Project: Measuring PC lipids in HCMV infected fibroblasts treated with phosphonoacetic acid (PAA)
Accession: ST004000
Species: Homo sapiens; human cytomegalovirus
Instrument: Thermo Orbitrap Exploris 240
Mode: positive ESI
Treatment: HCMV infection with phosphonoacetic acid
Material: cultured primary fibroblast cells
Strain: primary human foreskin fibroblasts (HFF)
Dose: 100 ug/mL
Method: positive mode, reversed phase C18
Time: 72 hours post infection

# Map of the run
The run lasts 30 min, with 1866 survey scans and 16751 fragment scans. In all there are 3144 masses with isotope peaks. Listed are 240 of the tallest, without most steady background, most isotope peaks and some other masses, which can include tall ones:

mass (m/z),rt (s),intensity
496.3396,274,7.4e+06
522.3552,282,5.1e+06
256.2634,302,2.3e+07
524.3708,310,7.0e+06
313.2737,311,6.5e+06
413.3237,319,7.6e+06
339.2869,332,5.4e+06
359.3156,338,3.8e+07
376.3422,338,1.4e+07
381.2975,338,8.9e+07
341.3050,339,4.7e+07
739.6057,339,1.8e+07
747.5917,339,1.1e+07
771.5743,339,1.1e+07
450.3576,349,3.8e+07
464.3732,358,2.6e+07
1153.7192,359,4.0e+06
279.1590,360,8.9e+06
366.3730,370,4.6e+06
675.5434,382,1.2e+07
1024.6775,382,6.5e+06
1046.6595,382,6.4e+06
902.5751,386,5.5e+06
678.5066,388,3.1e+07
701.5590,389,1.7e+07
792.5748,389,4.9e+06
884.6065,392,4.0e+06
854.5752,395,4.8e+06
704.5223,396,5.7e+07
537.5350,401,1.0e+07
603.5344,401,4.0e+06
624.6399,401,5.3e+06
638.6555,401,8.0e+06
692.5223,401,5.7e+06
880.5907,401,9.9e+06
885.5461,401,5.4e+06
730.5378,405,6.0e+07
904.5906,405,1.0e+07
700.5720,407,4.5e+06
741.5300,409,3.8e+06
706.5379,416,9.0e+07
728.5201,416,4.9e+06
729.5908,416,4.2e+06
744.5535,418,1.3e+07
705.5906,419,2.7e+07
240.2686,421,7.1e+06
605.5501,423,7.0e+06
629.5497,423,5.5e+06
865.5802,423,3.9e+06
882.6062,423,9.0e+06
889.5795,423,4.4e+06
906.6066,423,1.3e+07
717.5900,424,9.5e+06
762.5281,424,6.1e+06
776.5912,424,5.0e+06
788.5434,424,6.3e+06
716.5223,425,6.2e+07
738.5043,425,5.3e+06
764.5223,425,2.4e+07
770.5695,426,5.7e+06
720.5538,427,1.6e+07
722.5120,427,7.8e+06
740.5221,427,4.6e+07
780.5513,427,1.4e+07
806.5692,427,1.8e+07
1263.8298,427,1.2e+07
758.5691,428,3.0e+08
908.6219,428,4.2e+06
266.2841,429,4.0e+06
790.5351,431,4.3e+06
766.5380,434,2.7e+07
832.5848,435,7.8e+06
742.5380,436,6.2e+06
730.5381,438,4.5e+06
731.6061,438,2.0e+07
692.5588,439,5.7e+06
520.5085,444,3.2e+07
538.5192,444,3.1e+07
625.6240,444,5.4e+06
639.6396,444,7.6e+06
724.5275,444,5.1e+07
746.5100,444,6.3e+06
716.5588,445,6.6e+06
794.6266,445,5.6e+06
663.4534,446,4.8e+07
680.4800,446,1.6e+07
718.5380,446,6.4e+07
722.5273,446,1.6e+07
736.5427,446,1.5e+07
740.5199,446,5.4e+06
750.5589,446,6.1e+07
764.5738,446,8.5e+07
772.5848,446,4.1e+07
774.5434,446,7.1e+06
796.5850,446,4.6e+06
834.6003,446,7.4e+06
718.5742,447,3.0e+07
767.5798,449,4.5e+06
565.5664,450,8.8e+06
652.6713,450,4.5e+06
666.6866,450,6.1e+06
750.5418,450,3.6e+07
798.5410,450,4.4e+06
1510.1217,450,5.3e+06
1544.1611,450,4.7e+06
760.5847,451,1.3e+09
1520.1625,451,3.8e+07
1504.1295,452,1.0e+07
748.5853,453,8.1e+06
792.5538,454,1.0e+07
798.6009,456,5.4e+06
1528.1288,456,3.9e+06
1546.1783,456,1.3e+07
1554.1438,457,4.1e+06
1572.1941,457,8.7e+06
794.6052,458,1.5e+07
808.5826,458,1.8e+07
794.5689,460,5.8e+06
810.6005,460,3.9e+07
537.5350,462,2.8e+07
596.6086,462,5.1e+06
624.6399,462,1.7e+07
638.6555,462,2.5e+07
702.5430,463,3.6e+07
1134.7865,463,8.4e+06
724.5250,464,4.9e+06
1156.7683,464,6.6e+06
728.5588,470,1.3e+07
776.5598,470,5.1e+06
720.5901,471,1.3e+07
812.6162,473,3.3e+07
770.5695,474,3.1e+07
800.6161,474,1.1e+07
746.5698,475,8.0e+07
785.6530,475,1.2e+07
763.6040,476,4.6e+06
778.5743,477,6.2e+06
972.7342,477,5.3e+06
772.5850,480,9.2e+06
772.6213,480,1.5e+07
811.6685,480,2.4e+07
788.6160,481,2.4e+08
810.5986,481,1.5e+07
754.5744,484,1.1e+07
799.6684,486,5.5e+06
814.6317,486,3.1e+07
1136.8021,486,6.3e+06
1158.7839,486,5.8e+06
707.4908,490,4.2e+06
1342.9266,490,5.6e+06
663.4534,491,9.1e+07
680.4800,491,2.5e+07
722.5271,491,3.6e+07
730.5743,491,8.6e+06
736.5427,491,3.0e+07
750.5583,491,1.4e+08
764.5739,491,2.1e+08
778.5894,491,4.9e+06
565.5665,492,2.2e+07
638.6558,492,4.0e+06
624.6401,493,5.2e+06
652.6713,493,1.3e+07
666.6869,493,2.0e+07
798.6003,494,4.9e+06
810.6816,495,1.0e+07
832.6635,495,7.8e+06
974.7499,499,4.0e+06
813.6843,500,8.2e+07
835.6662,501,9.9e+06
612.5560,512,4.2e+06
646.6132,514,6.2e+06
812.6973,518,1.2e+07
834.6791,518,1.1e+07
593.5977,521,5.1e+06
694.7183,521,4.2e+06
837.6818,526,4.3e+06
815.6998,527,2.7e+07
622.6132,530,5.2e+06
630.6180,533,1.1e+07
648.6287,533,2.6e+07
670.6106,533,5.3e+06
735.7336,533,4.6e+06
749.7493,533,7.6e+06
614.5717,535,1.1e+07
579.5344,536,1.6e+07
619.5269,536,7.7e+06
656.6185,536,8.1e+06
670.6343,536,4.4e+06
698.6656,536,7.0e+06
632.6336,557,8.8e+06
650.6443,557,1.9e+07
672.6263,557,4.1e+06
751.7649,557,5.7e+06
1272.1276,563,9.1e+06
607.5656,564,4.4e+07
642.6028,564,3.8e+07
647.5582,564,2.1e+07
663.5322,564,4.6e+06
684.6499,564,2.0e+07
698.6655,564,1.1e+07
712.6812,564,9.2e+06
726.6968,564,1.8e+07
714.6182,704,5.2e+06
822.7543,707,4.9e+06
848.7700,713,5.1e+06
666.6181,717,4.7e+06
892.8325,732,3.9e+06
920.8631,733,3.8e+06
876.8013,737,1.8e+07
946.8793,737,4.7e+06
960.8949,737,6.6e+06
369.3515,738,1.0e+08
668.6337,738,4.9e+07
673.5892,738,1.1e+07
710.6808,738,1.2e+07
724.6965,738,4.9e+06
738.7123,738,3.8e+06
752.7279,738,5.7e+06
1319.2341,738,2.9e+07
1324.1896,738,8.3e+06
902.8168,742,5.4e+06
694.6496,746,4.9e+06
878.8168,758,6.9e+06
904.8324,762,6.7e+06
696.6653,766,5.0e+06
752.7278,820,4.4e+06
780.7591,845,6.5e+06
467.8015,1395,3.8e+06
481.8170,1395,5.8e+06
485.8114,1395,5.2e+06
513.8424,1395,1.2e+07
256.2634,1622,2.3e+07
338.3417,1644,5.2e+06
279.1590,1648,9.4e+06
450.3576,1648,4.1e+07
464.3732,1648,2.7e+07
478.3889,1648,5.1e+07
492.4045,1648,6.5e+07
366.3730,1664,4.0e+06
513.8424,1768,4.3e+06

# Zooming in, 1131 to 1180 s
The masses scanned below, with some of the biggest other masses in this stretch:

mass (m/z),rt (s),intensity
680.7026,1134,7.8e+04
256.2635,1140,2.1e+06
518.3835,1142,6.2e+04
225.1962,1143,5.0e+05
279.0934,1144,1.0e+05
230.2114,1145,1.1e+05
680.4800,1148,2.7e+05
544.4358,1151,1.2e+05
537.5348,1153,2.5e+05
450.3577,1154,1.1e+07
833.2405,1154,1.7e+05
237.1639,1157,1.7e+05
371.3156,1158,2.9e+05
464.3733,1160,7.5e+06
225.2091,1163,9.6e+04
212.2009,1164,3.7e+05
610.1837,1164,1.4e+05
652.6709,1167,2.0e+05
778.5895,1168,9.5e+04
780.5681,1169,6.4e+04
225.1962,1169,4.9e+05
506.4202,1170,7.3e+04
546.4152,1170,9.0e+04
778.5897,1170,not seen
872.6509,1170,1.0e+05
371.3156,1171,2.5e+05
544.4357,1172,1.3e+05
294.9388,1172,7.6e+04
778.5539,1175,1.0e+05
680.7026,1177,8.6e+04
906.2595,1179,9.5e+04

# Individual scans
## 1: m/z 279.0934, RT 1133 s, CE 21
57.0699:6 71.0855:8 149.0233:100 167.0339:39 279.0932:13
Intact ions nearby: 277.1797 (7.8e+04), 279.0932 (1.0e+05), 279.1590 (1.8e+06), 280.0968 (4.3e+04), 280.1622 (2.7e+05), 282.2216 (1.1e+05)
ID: Tentative composition C18H16OP+. The call may need more than this one scan. Some main peaks are unassigned, so the spectrum may be mixed. The spectrum may be mixed.

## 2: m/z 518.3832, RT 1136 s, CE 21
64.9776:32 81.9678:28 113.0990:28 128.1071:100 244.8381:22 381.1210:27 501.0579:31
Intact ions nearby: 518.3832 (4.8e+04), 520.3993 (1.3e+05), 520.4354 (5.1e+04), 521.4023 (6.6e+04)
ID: Tentative composition C31H52NO5+. This scan alone may not settle the call. Some main peaks are unassigned, so the spectrum may be mixed.

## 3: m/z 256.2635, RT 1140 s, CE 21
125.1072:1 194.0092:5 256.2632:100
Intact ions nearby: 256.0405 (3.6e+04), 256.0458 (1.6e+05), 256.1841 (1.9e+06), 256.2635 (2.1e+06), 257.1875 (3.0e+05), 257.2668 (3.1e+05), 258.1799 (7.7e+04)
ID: Ion formula C16H34NO+; adduct and structure open. May be an in-source fragment. The spectrum may be mixed.

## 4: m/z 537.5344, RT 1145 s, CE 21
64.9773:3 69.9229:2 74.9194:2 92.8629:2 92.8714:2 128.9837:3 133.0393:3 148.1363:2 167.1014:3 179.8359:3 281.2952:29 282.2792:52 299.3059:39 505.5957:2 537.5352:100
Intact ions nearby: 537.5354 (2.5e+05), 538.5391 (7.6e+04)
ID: [M+H]+ of C34H68N2O2; probably N-[2-(hexadecanoylamino)ethyl]hexadecanamide, CCCCCCCCCCCCCCCC(=O)NCCNC(=O)CCCCCCCCCCCCCCC or a near isomer. Likely class: Fatty Acyls.
Peak formulas, by exact mass: 281.2952 C18H37N2+; 282.2792 C18H36NO+; 299.3059 C18H39N2O+; 537.5352 precursor

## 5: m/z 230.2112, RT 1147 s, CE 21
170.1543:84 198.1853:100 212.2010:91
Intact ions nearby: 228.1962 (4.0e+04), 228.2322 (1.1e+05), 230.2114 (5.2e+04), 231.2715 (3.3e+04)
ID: Likely formula C13H27NO2 ([M+H]+, ion C13H28NO2+).
Peak formulas, by exact mass: 170.1543 C10H20NO+; 198.1853 C12H24NO+; 212.2010 C13H26NO+

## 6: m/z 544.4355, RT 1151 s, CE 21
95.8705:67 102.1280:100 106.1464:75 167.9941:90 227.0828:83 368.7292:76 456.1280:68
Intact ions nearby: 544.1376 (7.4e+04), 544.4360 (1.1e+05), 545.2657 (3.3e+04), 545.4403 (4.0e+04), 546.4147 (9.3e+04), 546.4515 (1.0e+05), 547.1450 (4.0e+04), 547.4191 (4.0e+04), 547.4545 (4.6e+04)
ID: Tentative composition C34H58NO4+.

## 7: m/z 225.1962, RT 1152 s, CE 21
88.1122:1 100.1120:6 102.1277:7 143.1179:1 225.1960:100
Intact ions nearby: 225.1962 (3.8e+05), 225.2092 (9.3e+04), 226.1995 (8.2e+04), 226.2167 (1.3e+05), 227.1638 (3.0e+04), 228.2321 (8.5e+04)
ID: Best structure, with high confidence: Dicyclohexylurea, O=C(NC1CCCCC1)NC1CCCCC1 (C13H24N2O, [M+H]+). Likely class: Organic carbonic acids and derivatives.
Structure candidates for C13H24N2O [M+H]+, most likely first: 92% Dicyclohexylurea, O=C(NC1CCCCC1)NC1CCCCC1; 8% other
Peak formulas, by exact mass: 88.1122 C5H14N+; 100.1120 C6H14N+ from *NC1CCCCC1; 102.1277 C6H16N+; 143.1179 C7H15N2O+ from *NC(=O)NC1CCCCC1; 225.1960 precursor

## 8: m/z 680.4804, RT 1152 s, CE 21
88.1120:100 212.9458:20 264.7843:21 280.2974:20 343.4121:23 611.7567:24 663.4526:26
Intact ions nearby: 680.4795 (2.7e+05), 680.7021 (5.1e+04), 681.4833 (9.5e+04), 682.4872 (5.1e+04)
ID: Ion formula C42H67NO4P+; adduct and structure open. Another ion of the same compound would help confirm this.
Peak formulas, by exact mass: 663.4526 C42H64O4P+

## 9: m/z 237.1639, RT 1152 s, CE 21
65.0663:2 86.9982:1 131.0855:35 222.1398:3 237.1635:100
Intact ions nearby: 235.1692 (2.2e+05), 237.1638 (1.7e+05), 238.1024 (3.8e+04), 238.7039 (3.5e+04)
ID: Ion formula C18H21+; adduct and structure open.
Structure candidates, most likely first: 8% 1,1-bis(3,5-dimethylphenyl)ethanol, Cc1cc(C)cc(C(C)(O)c2cc(C)cc(C)c2)c1 as [M+H-H2O]+; 3% 1-[1-(3,5-dimethylphenyl)ethenyl]-3,5-dimethylbenzene, C=C(c1cc(C)cc(C)c1)c1cc(C)cc(C)c1 as [M+H]+; 89% other
Peak formulas, by exact mass: 131.0855 C10H11+; 237.1635 precursor

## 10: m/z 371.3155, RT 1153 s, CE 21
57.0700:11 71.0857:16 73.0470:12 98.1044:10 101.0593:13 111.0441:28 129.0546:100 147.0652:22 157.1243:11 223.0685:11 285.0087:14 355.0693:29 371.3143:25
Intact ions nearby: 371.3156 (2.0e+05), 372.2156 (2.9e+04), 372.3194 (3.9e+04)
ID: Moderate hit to Di(2-ethylhexyl) adipate, CCCCC(CC)COC(=O)CCCCC(=O)OCC(CC)CCCC; C22H42O4 as [M+H]+. The formula is firmer than the structure. Belongs to Lipids and lipid-like molecules / Fatty Acyls.
Peak formulas, by exact mass: 57.0700 C4H9+; 71.0857 C5H11+; 101.0593 C5H9O2+; 111.0441 C6H7O2+; 129.0546 C6H9O3+; 147.0652 C6H11O4+; 371.3143 precursor

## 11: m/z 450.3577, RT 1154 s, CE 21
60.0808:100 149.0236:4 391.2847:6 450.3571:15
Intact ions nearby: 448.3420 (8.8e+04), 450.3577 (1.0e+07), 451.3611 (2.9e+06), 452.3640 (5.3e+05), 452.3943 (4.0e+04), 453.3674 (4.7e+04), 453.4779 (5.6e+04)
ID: Ion formula C27H48NO4+; adduct and structure open.
Peak formulas, by exact mass: 60.0808 C3H10N+; 149.0236 C8H5O3+; 391.2847 C24H39O4+; 450.3571 precursor

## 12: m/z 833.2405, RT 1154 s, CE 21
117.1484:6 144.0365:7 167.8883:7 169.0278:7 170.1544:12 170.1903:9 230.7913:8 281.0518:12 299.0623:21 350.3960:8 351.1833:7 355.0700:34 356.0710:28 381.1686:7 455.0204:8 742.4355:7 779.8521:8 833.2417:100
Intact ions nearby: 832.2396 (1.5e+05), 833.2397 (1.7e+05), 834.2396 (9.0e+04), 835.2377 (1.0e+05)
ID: Unknown.

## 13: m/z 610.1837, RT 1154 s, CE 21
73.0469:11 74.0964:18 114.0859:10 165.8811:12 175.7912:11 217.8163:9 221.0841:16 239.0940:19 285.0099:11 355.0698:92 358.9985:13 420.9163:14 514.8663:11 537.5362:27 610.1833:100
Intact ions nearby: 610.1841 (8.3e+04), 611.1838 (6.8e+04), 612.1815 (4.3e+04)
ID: Reads as siloxane background ion. This scan alone may not settle the call.

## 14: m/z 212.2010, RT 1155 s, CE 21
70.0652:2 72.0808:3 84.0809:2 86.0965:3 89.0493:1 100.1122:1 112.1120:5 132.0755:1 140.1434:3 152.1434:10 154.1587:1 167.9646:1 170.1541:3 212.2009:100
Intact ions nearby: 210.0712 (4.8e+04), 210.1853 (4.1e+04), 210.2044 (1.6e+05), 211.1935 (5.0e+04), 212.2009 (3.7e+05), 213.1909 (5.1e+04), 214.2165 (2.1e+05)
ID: Ion formula C13H26NO+; adduct and structure open.
Peak formulas, by exact mass: 70.0652 C4H8N+; 72.0808 C4H10N+; 84.0809 C5H10N+; 86.0965 C5H12N+; 100.1122 C6H14N+; 112.1120 C7H14N+; 140.1434 C9H18N+; 152.1434 C10H18N+; 154.1587 C10H20N+; 170.1541 C10H20NO+; 212.2009 precursor

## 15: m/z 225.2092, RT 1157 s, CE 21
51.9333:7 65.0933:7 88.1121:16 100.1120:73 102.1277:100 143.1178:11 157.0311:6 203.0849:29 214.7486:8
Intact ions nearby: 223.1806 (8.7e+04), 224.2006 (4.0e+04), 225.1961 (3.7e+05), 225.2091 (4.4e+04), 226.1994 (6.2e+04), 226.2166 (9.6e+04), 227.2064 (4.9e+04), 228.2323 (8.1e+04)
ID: No annotation. The spectrum may be mixed.

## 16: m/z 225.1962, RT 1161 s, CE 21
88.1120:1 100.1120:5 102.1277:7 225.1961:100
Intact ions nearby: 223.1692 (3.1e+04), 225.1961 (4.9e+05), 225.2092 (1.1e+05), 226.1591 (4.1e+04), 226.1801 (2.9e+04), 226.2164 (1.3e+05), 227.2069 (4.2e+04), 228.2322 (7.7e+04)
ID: Best structure, with high confidence: Dicyclohexylurea, O=C(NC1CCCCC1)NC1CCCCC1 (C13H24N2O, [M+H]+). Likely class: Organic carbonic acids and derivatives.
Structure candidates for C13H24N2O [M+H]+, most likely first: 92% Dicyclohexylurea, O=C(NC1CCCCC1)NC1CCCCC1; 8% other
Peak formulas, by exact mass: 88.1120 C5H14N+; 100.1120 C6H14N+ from *NC1CCCCC1; 102.1277 C6H16N+; 225.1961 precursor

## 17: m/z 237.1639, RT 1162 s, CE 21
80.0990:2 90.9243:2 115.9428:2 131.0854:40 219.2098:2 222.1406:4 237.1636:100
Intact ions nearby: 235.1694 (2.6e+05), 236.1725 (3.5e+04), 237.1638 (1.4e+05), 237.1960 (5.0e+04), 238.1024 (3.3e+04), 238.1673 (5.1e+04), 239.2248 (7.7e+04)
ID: Ion formula C18H21+; adduct and structure open.
Peak formulas, by exact mass: 131.0854 C10H11+; 237.1636 precursor

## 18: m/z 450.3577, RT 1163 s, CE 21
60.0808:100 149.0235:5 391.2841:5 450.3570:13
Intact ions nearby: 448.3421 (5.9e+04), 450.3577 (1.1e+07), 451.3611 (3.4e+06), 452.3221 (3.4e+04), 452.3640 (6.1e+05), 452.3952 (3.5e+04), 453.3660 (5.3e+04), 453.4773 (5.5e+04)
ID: Ion formula C27H48NO4+; adduct and structure open.
Peak formulas, by exact mass: 60.0808 C3H10N+; 149.0235 C8H5O3+; 391.2841 C24H39O4+; 450.3570 precursor

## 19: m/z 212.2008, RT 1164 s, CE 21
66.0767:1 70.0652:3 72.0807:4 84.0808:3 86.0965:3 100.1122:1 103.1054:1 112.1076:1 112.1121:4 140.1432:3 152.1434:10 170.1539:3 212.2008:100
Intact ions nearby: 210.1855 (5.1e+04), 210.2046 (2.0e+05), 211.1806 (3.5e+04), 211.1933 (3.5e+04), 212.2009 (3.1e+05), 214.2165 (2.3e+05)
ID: Ion formula C13H26NO+; adduct and structure open.
Peak formulas, by exact mass: 70.0652 C4H8N+; 72.0807 C4H10N+; 84.0808 C5H10N+; 86.0965 C5H12N+; 100.1122 C6H14N+; 112.1121 C7H14N+; 140.1432 C9H18N+; 152.1434 C10H18N+; 170.1539 C10H20NO+; 212.2008 precursor

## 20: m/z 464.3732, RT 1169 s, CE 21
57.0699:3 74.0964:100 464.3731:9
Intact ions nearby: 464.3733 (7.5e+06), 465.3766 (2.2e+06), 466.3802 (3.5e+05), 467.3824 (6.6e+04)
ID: Tentative composition C28H50NO4+.
Peak formulas, by exact mass: 74.0964 C4H12N+; 464.3731 precursor

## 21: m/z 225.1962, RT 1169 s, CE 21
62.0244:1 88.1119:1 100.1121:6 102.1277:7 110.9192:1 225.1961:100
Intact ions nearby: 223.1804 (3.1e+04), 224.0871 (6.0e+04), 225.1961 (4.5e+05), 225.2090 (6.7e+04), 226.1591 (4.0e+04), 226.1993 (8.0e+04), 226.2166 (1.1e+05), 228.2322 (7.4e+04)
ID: Best structure, with high confidence: Dicyclohexylurea, O=C(NC1CCCCC1)NC1CCCCC1 (C13H24N2O, [M+H]+). Likely class: Organic carbonic acids and derivatives.
Structure candidates for C13H24N2O [M+H]+, most likely first: 92% Dicyclohexylurea, O=C(NC1CCCCC1)NC1CCCCC1; 8% other
Peak formulas, by exact mass: 88.1119 C5H14N+; 100.1121 C6H14N+ from *NC1CCCCC1; 102.1277 C6H16N+; 225.1961 precursor

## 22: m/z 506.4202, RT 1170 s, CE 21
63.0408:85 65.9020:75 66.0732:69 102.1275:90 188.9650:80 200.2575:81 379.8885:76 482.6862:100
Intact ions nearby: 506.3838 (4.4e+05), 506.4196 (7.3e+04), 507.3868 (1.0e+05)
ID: Tentative composition C31H56NO4+. This scan alone may not settle the call. Some main peaks are unassigned, so the spectrum may be mixed. The spectrum may be mixed.

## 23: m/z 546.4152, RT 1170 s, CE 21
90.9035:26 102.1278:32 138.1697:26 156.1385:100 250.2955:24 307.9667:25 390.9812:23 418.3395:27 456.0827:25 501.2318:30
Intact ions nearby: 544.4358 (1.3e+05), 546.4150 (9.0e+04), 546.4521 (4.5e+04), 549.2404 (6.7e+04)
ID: Not annotated.

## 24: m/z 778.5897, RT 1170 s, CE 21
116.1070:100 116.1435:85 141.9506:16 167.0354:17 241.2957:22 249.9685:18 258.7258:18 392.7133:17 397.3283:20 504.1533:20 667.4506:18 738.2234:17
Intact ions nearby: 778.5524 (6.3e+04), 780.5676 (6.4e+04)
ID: Unassigned.

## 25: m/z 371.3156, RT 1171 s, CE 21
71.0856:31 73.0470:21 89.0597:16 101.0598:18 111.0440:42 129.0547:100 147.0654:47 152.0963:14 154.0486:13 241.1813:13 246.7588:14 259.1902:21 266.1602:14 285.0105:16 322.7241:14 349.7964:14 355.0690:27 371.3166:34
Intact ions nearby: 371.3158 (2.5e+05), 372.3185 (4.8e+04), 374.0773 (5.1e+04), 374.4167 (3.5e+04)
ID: Likely Di(2-ethylhexyl) adipate, CCCCC(CC)COC(=O)CCCCC(=O)OCC(CC)CCCC (C22H42O4, [M+H]+). Likely class: Fatty Acyls. This scan alone may not settle the call.
Structure candidates for C22H42O4 [M+H]+, most likely first: 70% Di(2-ethylhexyl) adipate, CCCCC(CC)COC(=O)CCCCC(=O)OCC(CC)CCCC; 6% Dioctyl adipate, CCCCCCCCOC(=O)CCCCC(=O)OCCCCCCCC; 24% other
Peak formulas, by exact mass: 71.0856 C5H11+; 101.0598 C5H9O2+; 111.0440 C6H7O2+; 129.0547 C6H9O3+; 147.0654 C6H11O4+; 259.1902 C14H27O4+ from *OC(=O)CCCCC(=O)OCC(CC)CCCC; 371.3166 precursor

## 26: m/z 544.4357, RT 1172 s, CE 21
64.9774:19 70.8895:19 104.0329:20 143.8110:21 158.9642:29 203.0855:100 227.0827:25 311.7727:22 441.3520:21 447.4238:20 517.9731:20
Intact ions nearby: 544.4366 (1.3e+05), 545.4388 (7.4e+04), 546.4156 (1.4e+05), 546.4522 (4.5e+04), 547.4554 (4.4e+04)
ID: Tentative formulas, best first: C34H58NO4+ 0.16.

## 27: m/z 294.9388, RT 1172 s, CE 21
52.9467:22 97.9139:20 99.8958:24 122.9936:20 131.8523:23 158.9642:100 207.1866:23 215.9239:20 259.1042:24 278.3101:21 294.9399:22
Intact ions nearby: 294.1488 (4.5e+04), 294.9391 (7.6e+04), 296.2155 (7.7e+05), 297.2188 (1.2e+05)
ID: Reads as salt cluster ion.

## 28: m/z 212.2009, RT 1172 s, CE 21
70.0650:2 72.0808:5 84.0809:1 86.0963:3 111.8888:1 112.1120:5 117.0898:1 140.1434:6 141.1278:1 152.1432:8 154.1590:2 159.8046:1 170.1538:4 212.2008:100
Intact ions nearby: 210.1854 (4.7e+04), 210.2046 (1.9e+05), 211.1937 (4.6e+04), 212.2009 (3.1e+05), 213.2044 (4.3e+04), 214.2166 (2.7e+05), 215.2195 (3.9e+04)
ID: Ion formula C13H26NO+; adduct and structure open.
Peak formulas, by exact mass: 70.0650 C4H8N+; 72.0808 C4H10N+; 84.0809 C5H10N+; 86.0963 C5H12N+; 112.1120 C7H14N+; 140.1434 C9H18N+; 141.1278 C9H17O+; 152.1432 C10H18N+; 154.1590 C10H20N+; 170.1538 C10H20NO+; 212.2008 precursor

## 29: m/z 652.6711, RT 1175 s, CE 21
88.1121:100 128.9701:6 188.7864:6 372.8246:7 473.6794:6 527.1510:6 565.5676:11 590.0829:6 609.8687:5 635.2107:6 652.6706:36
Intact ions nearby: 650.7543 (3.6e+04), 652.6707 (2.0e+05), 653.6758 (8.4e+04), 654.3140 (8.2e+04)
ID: Tentative formulas, best first: C41H86N3O2+ 0.22.

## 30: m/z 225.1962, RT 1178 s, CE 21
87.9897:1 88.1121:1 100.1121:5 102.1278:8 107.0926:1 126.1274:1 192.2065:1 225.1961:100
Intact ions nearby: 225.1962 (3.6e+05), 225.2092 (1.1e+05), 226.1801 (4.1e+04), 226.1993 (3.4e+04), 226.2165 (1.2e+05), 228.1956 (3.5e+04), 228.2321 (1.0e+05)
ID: Best structure, with high confidence: Dicyclohexylurea, O=C(NC1CCCCC1)NC1CCCCC1 (C13H24N2O, [M+H]+). Likely class: Organic carbonic acids and derivatives.
Structure candidates for C13H24N2O [M+H]+, most likely first: 91% Dicyclohexylurea, O=C(NC1CCCCC1)NC1CCCCC1; 9% other
Peak formulas, by exact mass: 88.1121 C5H14N+; 100.1121 C6H14N+ from *NC1CCCCC1; 102.1278 C6H16N+; 126.1274 C8H16N+; 225.1961 precursor

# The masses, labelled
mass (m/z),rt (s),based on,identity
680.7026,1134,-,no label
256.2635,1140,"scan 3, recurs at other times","probably C16H34NO+ (the spectrum may be mixed) (perhaps background, or a peak's tail)"
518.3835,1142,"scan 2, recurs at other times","tentatively C31H52NO5+ (the spectrum may be mixed) (perhaps background, or a peak's tail)"
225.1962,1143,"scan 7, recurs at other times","Dicyclohexylurea, C13H24N2O [M+H]+, usually a lab contaminant (perhaps background, or a peak's tail)"
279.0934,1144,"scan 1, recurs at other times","tentatively C18H16OP+ (the spectrum may be mixed) (perhaps background, or a peak's tail)"
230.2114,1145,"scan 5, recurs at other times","probably C13H27NO2 [M+H]+ (perhaps background, or a peak's tail)"
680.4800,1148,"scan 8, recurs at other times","probably C42H67NO4P+ (perhaps background, or a peak's tail)"
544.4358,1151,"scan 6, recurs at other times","tentatively C34H58NO4+ (perhaps background, or a peak's tail)"
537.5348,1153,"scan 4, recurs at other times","likely N-[2-(hexadecanoylamino)ethyl]hexadecanamide or an isomer, C34H68N2O2 [M+H]+, usually a lab contaminant (perhaps background, or a peak's tail)"
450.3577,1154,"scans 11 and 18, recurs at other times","C27H48NO4+ (perhaps background, or a peak's tail)"
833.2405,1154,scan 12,no label
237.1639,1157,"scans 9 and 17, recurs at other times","C18H21+ (perhaps background, or a peak's tail)"
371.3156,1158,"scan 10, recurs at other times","tentatively Di(2-ethylhexyl) adipate or an isomer, C22H42O4 [M+H]+, usually a lab contaminant (perhaps background, or a peak's tail)"
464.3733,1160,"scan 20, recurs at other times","tentatively C28H50NO4+ (perhaps background, or a peak's tail)"
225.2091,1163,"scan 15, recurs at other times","no label (perhaps background, or a peak's tail)"
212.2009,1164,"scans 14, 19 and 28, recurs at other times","C13H26NO+ (perhaps background, or a peak's tail)"
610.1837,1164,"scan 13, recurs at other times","probably a siloxane background ion (perhaps background, or a peak's tail)"
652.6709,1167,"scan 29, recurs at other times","no label (perhaps background, or a peak's tail)"
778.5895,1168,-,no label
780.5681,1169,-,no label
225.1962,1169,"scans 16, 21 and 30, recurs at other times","Dicyclohexylurea, C13H24N2O [M+H]+, usually a lab contaminant (perhaps background, or a peak's tail)"
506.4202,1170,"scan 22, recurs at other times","tentatively C31H56NO4+ (the spectrum may be mixed) (perhaps background, or a peak's tail)"
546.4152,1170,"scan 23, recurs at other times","no label (perhaps background, or a peak's tail)"
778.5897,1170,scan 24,no label
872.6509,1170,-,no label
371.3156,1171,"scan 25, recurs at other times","likely Di(2-ethylhexyl) adipate, C22H42O4 [M+H]+, usually a lab contaminant (perhaps background, or a peak's tail)"
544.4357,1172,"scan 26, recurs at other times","no label (perhaps background, or a peak's tail)"
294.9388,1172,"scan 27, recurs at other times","probably a salt cluster ion (perhaps background, or a peak's tail)"
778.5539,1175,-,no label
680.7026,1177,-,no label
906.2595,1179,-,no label